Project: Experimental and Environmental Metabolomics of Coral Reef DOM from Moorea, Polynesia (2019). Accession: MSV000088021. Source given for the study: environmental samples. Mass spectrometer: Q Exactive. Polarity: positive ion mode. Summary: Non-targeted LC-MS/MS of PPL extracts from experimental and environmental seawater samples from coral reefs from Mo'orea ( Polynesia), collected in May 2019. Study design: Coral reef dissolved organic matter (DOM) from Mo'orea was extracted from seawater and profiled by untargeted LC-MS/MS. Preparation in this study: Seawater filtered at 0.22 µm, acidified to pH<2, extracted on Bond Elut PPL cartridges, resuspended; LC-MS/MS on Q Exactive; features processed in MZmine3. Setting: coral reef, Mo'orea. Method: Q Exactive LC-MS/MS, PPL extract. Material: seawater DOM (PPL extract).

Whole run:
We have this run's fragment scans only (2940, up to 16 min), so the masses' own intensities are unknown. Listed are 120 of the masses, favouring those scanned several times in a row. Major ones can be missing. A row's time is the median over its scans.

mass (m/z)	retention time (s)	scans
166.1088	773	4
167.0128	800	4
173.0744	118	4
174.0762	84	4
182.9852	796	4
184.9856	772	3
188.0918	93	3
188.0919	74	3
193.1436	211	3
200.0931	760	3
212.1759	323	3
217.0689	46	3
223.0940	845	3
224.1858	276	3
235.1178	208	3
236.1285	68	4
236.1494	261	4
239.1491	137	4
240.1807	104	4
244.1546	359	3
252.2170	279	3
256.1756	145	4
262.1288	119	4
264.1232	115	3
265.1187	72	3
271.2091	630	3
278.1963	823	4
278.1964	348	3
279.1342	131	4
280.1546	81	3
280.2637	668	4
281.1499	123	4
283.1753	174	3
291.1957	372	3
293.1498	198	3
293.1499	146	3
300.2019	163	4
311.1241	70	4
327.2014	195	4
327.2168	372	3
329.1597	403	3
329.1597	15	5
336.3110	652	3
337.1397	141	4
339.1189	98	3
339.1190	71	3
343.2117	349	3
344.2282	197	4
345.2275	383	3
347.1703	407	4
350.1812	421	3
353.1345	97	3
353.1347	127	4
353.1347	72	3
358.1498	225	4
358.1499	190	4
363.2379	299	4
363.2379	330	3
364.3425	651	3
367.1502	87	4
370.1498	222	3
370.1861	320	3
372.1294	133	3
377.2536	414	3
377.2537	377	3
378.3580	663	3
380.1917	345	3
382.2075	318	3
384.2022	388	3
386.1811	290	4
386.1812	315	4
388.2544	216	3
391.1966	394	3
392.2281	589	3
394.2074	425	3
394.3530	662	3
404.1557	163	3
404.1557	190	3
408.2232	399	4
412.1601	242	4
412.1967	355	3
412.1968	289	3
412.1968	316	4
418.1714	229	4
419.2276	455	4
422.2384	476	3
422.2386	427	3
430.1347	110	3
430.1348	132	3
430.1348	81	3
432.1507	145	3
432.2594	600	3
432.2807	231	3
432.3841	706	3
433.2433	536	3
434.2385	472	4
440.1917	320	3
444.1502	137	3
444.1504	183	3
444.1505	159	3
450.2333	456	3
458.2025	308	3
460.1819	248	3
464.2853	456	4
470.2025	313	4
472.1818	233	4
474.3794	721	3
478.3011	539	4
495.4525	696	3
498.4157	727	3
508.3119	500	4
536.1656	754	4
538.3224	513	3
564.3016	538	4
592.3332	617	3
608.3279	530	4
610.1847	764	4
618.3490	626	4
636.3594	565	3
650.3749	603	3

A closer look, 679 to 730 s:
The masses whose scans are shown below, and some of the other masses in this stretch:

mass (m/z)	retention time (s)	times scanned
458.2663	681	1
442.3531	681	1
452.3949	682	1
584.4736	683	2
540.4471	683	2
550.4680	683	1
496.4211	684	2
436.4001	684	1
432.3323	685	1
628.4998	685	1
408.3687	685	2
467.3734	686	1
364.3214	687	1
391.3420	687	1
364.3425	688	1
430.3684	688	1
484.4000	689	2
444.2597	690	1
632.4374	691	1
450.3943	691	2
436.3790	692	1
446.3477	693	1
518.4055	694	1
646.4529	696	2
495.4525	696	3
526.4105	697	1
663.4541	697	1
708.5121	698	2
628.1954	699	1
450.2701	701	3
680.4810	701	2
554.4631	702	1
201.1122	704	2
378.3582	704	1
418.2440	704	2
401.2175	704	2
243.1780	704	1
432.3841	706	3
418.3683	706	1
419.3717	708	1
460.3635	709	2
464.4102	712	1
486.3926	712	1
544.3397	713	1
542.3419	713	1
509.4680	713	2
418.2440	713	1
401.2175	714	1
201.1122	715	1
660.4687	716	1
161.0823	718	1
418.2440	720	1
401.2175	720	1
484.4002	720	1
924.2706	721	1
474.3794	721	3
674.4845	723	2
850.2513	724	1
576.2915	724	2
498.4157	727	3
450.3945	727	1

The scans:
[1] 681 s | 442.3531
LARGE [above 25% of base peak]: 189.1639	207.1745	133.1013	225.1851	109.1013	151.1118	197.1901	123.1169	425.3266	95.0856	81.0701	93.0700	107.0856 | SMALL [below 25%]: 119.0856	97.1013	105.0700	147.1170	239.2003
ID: C25H48NO5+; most likely C25H44O5 as [M+NH4]+. No structure assigned.
Peak formulas, by exact mass: 81.0701 C6H9+ | 93.0700 C7H9+ | 95.0856 C7H11+ | 97.1013 C7H13+ | 105.0700 C8H9+ | 107.0856 C8H11+ | 109.1013 C8H13+ | 119.0856 C9H11+ | 123.1169 C9H15+ | 133.1013 C10H13+ | 147.1170 C11H15+ | 151.1118 C10H15O+ | 189.1639 C14H21+ | 197.1901 C13H25O+ | 207.1745 C14H23O+ | 225.1851 C14H25O2+ | 239.2003 C15H27O2+ | 425.3266 C25H45O5+

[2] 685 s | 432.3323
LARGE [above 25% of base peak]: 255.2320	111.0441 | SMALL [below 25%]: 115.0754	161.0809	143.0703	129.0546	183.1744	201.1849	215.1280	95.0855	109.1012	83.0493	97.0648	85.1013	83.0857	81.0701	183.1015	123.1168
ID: Composition C23H46NO6+; not identified further.
Peak formulas, by exact mass: 83.0493 C5H7O+ | 95.0855 C7H11+ | 109.1012 C8H13+ | 111.0441 C6H7O2+ | 115.0754 C6H11O2+ | 143.0703 C7H11O3+ | 161.0809 C7H13O4+ | 183.1744 C12H23O+ | 201.1849 C12H25O2+ | 215.1280 C11H19O4+ | 255.2320 C16H31O2+

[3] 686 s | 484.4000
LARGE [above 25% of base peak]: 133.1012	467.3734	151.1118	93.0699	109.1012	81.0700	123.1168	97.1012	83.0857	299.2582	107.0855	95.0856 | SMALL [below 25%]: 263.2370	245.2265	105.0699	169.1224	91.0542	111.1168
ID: C28H54NO5+; most likely C28H50O5 as [M+NH4]+. No structure assigned.
Peak formulas, by exact mass: 81.0700 C6H9+ | 83.0857 C6H11+ | 91.0542 C7H7+ | 93.0699 C7H9+ | 95.0856 C7H11+ | 97.1012 C7H13+ | 105.0699 C8H9+ | 107.0855 C8H11+ | 109.1012 C8H13+ | 111.1168 C8H15+ | 123.1168 C9H15+ | 133.1012 C10H13+ | 151.1118 C10H15O+ | 169.1224 C10H17O2+ | 245.2265 C18H29+ | 263.2370 C18H31O+ | 299.2582 C18H35O3+ | 467.3734 C28H51O5+

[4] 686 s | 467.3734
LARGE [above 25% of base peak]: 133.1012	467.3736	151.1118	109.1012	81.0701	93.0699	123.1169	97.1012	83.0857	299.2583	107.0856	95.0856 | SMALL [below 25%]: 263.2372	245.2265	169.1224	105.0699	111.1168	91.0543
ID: Appears at about the same time as scan 3, and together they fit one molecule, C28H50O5, as [M+NH4]+ there and [M+H]+ here. So this ion is probably C28H51O5+.
Peak formulas, by exact mass: 81.0701 C6H9+ | 83.0857 C6H11+ | 91.0543 C7H7+ | 93.0699 C7H9+ | 95.0856 C7H11+ | 97.1012 C7H13+ | 105.0699 C8H9+ | 107.0856 C8H11+ | 109.1012 C8H13+ | 111.1168 C8H15+ | 123.1169 C9H15+ | 133.1012 C10H13+ | 151.1118 C10H15O+ | 169.1224 C10H17O2+ | 245.2265 C18H29+ | 263.2372 C18H31O+ | 299.2583 C18H35O3+ | 467.3736 C28H51O5+ precursor

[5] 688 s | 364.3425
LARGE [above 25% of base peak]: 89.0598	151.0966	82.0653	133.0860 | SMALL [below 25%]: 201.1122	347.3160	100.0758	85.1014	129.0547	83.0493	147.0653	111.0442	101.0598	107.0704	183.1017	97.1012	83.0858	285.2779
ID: Composition C20H46NO4+; not identified further.
Peak formulas, by exact mass: 83.0493 C5H7O+ | 85.1014 C6H13+ | 101.0598 C5H9O2+ | 107.0704 C4H11O3+ | 151.0966 C6H15O4+ | 347.3160 C20H43O4+

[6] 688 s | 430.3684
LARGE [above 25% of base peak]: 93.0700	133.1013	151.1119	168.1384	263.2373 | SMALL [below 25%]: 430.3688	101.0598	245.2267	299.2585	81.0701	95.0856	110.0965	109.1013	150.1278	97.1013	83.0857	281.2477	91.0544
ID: Composition C28H48NO2+; not identified further.
Peak formulas, by exact mass: 81.0701 C6H9+ | 83.0857 C6H11+ | 91.0544 C7H7+ | 93.0700 C7H9+ | 95.0856 C7H11+ | 97.1013 C7H13+ | 101.0598 C5H9O2+ | 109.1013 C8H13+ | 110.0965 C7H12N+ | 133.1013 C10H13+ | 150.1278 C10H16N+ | 151.1119 C10H15O+ | 168.1384 C10H18NO+ | 245.2267 C18H29+ | 263.2373 C18H31O+ | 281.2477 C18H33O2+ | 430.3688 C28H48NO2+ precursor

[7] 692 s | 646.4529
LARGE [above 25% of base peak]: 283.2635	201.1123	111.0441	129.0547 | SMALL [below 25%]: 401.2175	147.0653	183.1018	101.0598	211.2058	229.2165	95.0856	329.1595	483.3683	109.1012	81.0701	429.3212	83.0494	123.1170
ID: C34H64NO10+; most likely C34H60O10 as [M+NH4]+. No structure assigned.
Peak formulas, by exact mass: 81.0701 C6H9+ | 83.0494 C5H7O+ | 95.0856 C7H11+ | 101.0598 C5H9O2+ | 109.1012 C8H13+ | 111.0441 C6H7O2+ | 183.1018 C10H15O3+ | 201.1123 C10H17O4+ | 211.2058 C14H27O+ | 229.2165 C14H29O2+ | 283.2635 C18H35O2+ | 329.1595 C16H25O7+ | 401.2175 C20H33O8+ | 429.3212 C24H45O6+ | 483.3683 C28H51O6+

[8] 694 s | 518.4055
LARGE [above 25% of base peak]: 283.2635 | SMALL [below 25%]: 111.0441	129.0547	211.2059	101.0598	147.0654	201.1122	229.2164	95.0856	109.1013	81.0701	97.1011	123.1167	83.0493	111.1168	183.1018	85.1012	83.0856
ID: C28H56NO7+; most likely C28H52O7 as [M+NH4]+. No structure assigned.
Peak formulas, by exact mass: 95.0856 C7H11+ | 101.0598 C5H9O2+ | 109.1013 C8H13+ | 111.0441 C6H7O2+ | 201.1122 C10H17O4+ | 211.2059 C14H27O+ | 229.2164 C14H29O2+ | 283.2635 C18H35O2+

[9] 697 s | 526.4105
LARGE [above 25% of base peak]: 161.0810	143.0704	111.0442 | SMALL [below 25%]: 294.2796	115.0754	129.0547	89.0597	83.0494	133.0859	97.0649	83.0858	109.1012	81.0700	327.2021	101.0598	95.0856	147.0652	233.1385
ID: Composition C30H56NO6+; not identified further. This ion alone may not settle the call.
Peak formulas, by exact mass: 111.0442 C6H7O2+ | 115.0754 C6H11O2+ | 143.0704 C7H11O3+ | 161.0810 C7H13O4+ | 294.2796 C19H36NO+

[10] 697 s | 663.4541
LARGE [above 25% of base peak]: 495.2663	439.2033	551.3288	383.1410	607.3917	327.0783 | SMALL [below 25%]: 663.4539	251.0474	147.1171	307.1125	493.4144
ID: Putatively Tris(2,4-di-tert-butylphenyl)phosphate (C42H63O4P, [M+H]+): CC(C)(C)c1ccc(OP(=O)(Oc2ccc(C(C)(C)C)cc2C(C)(C)C)Oc2ccc(C(C)(C)C)cc2C(C)(C)C)c(C(C)(C)C)c1.
Peak formulas, by exact mass: 383.1410 C22H24O4P+ | 439.2033 C26H32O4P+ | 495.2663 C30H40O4P+ | 551.3288 C34H48O4P+ | 607.3917 C38H56O4P+ | 663.4539 C42H64O4P+ precursor

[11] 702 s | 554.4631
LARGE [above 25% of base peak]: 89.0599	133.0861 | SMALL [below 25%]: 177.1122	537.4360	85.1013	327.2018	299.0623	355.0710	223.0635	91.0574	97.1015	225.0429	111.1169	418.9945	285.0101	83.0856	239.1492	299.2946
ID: C29H64NO8+; most likely C29H60O8 as [M+NH4]+. No structure assigned. Likely class: Organooxygen compounds.
Possible structures for C29H60O8 [M+NH4]+ (probability): CCCCCCCCCCCCCCCOCCOCCOCCOCCOCCOCCOCCO (48%) | something else (52%)
Peak formulas, by exact mass: 83.0856 C6H11+ | 85.1013 C6H13+ | 97.1015 C7H13+ | 111.1169 C8H15+ | 239.1492 C10H23O6+ | 299.2946 C19H39O2+ | 327.2018 C14H31O8+ | 537.4360 C29H61O8+

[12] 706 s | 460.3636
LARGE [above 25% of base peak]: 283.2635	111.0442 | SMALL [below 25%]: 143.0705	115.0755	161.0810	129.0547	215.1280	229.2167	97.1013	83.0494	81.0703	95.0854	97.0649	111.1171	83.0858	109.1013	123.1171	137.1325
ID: C25H50NO6+; most likely C25H46O6 as [M+NH4]+. No structure assigned.
Peak formulas, by exact mass: 81.0703 C6H9+ | 83.0494 C5H7O+ | 95.0854 C7H11+ | 97.0649 C6H9O+ | 97.1013 C7H13+ | 111.0442 C6H7O2+ | 111.1171 C8H15+ | 115.0755 C6H11O2+ | 143.0705 C7H11O3+ | 161.0810 C7H13O4+ | 215.1280 C11H19O4+ | 229.2167 C14H29O2+ | 283.2635 C18H35O2+

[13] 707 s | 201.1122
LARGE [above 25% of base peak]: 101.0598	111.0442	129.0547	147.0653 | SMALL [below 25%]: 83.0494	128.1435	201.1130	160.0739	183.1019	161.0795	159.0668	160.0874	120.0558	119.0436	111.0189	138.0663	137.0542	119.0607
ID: Composition C10H17O4+; not identified further. May be an in-source fragment.
Peak formulas, by exact mass: 83.0494 C5H7O+ | 101.0598 C5H9O2+ | 111.0442 C6H7O2+ | 183.1019 C10H15O3+ | 201.1130 C10H17O4+ precursor

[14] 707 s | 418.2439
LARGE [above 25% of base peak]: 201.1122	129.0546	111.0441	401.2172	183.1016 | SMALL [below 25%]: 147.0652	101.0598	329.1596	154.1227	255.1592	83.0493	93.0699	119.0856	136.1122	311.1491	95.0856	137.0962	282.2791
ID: Composition C20H36NO8+; not identified further.
Peak formulas, by exact mass: 83.0493 C5H7O+ | 93.0699 C7H9+ | 101.0598 C5H9O2+ | 111.0441 C6H7O2+ | 119.0856 C9H11+ | 154.1227 C9H16NO+ | 183.1016 C10H15O3+ | 201.1122 C10H17O4+ | 255.1592 C14H23O4+ | 329.1596 C16H25O7+ | 401.2172 C20H33O8+

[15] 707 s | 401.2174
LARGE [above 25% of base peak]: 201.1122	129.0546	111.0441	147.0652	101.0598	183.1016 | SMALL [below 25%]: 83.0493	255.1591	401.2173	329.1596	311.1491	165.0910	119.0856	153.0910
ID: Composition C20H33O8+; not identified further.
Peak formulas, by exact mass: 83.0493 C5H7O+ | 101.0598 C5H9O2+ | 111.0441 C6H7O2+ | 183.1016 C10H15O3+ | 201.1122 C10H17O4+ | 255.1591 C14H23O4+ | 401.2173 C20H33O8+ precursor

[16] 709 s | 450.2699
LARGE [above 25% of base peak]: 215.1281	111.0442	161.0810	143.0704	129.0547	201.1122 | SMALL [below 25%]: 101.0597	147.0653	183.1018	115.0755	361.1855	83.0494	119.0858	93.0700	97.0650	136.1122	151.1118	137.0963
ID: C21H40NO9+; most likely C21H36O9 as [M+NH4]+. No structure assigned.
Peak formulas, by exact mass: 83.0494 C5H7O+ | 93.0700 C7H9+ | 97.0650 C6H9O+ | 101.0597 C5H9O2+ | 111.0442 C6H7O2+ | 115.0755 C6H11O2+ | 119.0858 C9H11+ | 143.0704 C7H11O3+ | 161.0810 C7H13O4+ | 183.1018 C10H15O3+ | 201.1122 C10H17O4+ | 215.1281 C11H19O4+ | 361.1855 C17H29O8+

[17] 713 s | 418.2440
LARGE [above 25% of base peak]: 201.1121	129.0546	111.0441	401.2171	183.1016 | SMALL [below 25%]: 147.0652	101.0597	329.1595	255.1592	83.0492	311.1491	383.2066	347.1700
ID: C20H32O8, [M+NH4]+: (AA-BD)2 cylic or an isomer (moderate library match). C1CCOC(=O)CCCCC(=O)OCCCCOC(=O)CCCCC(=O)OC1.
Peak formulas, by exact mass: 83.0492 C5H7O+ | 101.0597 C5H9O2+ | 111.0441 C6H7O2+ | 183.1016 C10H15O3+ | 201.1121 C10H17O4+ | 255.1592 C14H23O4+ | 401.2171 C20H33O8+

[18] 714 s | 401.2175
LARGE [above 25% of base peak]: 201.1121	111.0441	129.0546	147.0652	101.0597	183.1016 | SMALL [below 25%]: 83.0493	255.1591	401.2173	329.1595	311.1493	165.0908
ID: Composition C20H33O8+; not identified further.
Peak formulas, by exact mass: 83.0493 C5H7O+ | 101.0597 C5H9O2+ | 111.0441 C6H7O2+ | 183.1016 C10H15O3+ | 201.1121 C10H17O4+ | 255.1591 C14H23O4+ | 401.2173 C20H33O8+ precursor

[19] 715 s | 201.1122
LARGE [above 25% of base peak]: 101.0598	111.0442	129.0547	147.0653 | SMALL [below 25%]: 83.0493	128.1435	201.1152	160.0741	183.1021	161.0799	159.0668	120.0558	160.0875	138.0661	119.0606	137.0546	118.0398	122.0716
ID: Composition C10H17O4+; not identified further.
Peak formulas, by exact mass: 83.0493 C5H7O+ | 101.0598 C5H9O2+ | 111.0442 C6H7O2+ | 183.1021 C10H15O3+

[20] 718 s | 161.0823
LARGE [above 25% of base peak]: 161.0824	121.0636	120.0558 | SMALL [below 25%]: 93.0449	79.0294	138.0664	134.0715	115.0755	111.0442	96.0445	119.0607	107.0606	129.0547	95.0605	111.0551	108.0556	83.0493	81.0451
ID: Composition C8H9N4+; not identified further.
Peak formulas, by exact mass: 79.0294 C4H3N2+ | 93.0449 C5H5N2+ | 120.0558 C6H6N3+ | 121.0636 C6H7N3+• | 134.0715 C7H8N3+ | 161.0824 C8H9N4+ precursor

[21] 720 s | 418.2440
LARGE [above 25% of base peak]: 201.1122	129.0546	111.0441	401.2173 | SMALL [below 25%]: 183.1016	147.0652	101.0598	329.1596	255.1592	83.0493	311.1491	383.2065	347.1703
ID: Formula C20H32O8, ion [M+NH4]+. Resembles (AA-BD)2 cylic (O=C1CCCCC(=O)OCCCCOC(=O)CCCCC(=O)OCCCCO1) but not peak for peak; possibly an isomer.
Peak formulas, by exact mass: 83.0493 C5H7O+ | 101.0598 C5H9O2+ | 111.0441 C6H7O2+ | 183.1016 C10H15O3+ | 201.1122 C10H17O4+ | 255.1592 C14H23O4+ | 401.2173 C20H33O8+

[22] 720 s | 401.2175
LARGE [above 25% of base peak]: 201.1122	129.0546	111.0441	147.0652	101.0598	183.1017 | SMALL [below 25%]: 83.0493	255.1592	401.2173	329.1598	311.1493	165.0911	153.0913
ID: Composition C20H33O8+; not identified further. May be an in-source fragment.
Peak formulas, by exact mass: 83.0493 C5H7O+ | 101.0598 C5H9O2+ | 111.0441 C6H7O2+ | 183.1017 C10H15O3+ | 201.1122 C10H17O4+ | 255.1592 C14H23O4+ | 401.2173 C20H33O8+ precursor

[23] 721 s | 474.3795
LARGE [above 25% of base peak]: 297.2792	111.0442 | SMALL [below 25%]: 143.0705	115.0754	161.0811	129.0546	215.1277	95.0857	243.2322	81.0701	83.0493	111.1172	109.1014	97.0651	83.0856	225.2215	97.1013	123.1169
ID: C26H52NO6+; most likely C26H48O6 as [M+NH4]+. No structure assigned.
Peak formulas, by exact mass: 81.0701 C6H9+ | 83.0493 C5H7O+ | 95.0857 C7H11+ | 109.1014 C8H13+ | 111.0442 C6H7O2+ | 111.1172 C8H15+ | 115.0754 C6H11O2+ | 143.0705 C7H11O3+ | 161.0811 C7H13O4+ | 215.1277 C11H19O4+ | 243.2322 C15H31O2+ | 297.2792 C19H37O2+

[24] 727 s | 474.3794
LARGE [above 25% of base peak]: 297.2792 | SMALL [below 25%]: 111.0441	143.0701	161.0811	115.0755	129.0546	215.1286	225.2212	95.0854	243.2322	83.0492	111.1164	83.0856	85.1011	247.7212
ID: Composition C26H52NO6+; not identified further.
Peak formulas, by exact mass: 83.0492 C5H7O+ | 83.0856 C6H11+ | 95.0854 C7H11+ | 111.0441 C6H7O2+ | 111.1164 C8H15+ | 115.0755 C6H11O2+ | 143.0701 C7H11O3+ | 161.0811 C7H13O4+ | 215.1286 C11H19O4+ | 225.2212 C15H29O+ | 243.2322 C15H31O2+ | 297.2792 C19H37O2+

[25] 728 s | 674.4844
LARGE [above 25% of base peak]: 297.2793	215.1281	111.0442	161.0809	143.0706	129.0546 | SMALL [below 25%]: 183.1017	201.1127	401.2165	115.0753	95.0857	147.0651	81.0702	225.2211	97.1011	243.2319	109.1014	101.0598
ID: C36H68NO10+; most likely C36H64O10 as [M+NH4]+. No structure assigned.
Peak formulas, by exact mass: 81.0702 C6H9+ | 95.0857 C7H11+ | 97.1011 C7H13+ | 101.0598 C5H9O2+ | 109.1014 C8H13+ | 111.0442 C6H7O2+ | 115.0753 C6H11O2+ | 143.0706 C7H11O3+ | 161.0809 C7H13O4+ | 183.1017 C10H15O3+ | 201.1127 C10H17O4+ | 215.1281 C11H19O4+ | 225.2211 C15H29O+ | 243.2319 C15H31O2+ | 297.2793 C19H37O2+ | 401.2165 C20H33O8+

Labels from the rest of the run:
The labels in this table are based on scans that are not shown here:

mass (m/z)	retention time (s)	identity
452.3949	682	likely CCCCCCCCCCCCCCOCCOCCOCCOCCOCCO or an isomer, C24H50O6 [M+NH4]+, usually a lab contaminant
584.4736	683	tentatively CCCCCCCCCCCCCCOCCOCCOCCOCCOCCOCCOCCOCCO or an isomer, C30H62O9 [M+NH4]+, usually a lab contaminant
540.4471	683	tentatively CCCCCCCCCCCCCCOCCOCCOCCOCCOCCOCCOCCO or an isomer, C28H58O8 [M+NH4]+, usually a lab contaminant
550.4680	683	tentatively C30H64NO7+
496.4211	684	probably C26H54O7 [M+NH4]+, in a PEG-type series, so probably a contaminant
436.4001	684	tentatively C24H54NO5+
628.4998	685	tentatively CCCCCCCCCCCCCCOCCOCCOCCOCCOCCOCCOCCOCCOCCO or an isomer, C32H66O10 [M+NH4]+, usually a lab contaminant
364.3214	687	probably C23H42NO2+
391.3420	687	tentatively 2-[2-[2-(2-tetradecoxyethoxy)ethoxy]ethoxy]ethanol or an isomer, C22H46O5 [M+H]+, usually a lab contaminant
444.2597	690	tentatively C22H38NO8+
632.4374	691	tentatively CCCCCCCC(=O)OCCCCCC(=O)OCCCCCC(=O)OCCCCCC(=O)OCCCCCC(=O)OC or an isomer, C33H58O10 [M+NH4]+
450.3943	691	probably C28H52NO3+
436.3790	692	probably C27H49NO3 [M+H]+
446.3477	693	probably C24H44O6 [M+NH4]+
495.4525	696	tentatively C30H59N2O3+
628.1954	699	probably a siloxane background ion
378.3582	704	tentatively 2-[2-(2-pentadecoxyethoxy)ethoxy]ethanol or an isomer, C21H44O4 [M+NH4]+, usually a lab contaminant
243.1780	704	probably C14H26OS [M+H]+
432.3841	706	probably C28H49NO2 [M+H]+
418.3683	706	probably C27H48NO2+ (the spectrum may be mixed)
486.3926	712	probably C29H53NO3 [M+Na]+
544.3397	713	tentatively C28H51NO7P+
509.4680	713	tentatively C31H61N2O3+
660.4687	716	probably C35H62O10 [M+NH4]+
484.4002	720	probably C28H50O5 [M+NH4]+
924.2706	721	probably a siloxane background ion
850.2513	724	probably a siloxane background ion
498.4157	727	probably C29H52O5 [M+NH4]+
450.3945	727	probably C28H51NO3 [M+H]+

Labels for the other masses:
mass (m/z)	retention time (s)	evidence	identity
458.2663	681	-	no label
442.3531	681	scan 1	probably C25H44O5 [M+NH4]+
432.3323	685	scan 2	C23H46NO6+
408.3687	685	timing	probably [M+NH4]+ of the molecule that gives 391.3420 (C22H46O5), usually a lab contaminant
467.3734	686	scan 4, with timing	probably [M+H]+ of the molecule that gives 484.4000 (C28H50O5)
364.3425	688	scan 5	C20H46NO4+, in a PEG-type series, so probably a contaminant
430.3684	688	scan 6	C28H48NO2+
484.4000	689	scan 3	probably C28H50O5 [M+NH4]+
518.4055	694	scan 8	probably C28H52O7 [M+NH4]+
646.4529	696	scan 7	probably C34H60O10 [M+NH4]+
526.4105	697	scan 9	probably C30H56NO6+
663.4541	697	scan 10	putatively Tris(2,4-di-tert-butylphenyl)phosphate, C42H63O4P [M+H]+, usually a lab contaminant
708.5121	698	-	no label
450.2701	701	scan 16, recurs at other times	probably C21H36O9 [M+NH4]+ (perhaps background, or a peak's tail)
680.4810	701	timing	probably [M+NH4]+ of the molecule that gives 663.4541 (putatively Tris(2,4-di-tert-butylphenyl)phosphate), usually a lab contaminant
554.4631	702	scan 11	probably C29H60O8 [M+NH4]+, in a PEG-type series, so probably a contaminant
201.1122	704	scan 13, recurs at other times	C10H17O4+ (perhaps background, or a peak's tail)
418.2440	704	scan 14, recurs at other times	C20H36NO8+ (perhaps background, or a peak's tail)
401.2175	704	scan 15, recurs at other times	C20H33O8+ (perhaps background, or a peak's tail)
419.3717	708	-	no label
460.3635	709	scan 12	probably C25H46O6 [M+NH4]+
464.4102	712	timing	probably [M+H]+ of the molecule that gives 486.3926 (C29H53NO3)
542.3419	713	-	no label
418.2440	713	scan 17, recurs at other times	tentatively (AA-BD)2 cylic or an isomer, C20H32O8 [M+NH4]+, usually a lab contaminant (perhaps background, or a peak's tail)
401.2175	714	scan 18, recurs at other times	C20H33O8+ (perhaps background, or a peak's tail)
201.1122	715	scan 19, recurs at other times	C10H17O4+ (perhaps background, or a peak's tail)
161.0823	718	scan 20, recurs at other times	C8H9N4+ (perhaps background, or a peak's tail)
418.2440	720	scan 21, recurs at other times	tentatively (AA-BD)2 cylic or an isomer, C20H32O8 [M+NH4]+, usually a lab contaminant (perhaps background, or a peak's tail)
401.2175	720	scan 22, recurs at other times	C20H33O8+ (perhaps background, or a peak's tail)
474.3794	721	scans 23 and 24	probably C26H48O6 [M+NH4]+
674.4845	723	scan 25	probably C36H64O10 [M+NH4]+
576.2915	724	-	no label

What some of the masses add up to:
- At 687 s, 2 masses probably come from one molecule, tentatively 2-[2-[2-(2-tetradecoxyethoxy)ethoxy]ethoxy]ethanol or an isomer (C22H46O5), usually a lab contaminant: 391.3420 [M+H]+ and 408.3687 [M+NH4]+.
- At 689 s, 2 masses probably come from one molecule, C28H50O5: 484.4000 [M+NH4]+ and 467.3734 [M+H]+.
- At 697 s, 2 masses probably come from one molecule, putatively Tris(2,4-di-tert-butylphenyl)phosphate (C42H63O4P), usually a lab contaminant: 663.4541 [M+H]+ and 680.4810 [M+NH4]+.
- At 712 s, 2 masses probably come from one molecule, C29H53NO3: 486.3926 [M+Na]+ and 464.4102 [M+H]+.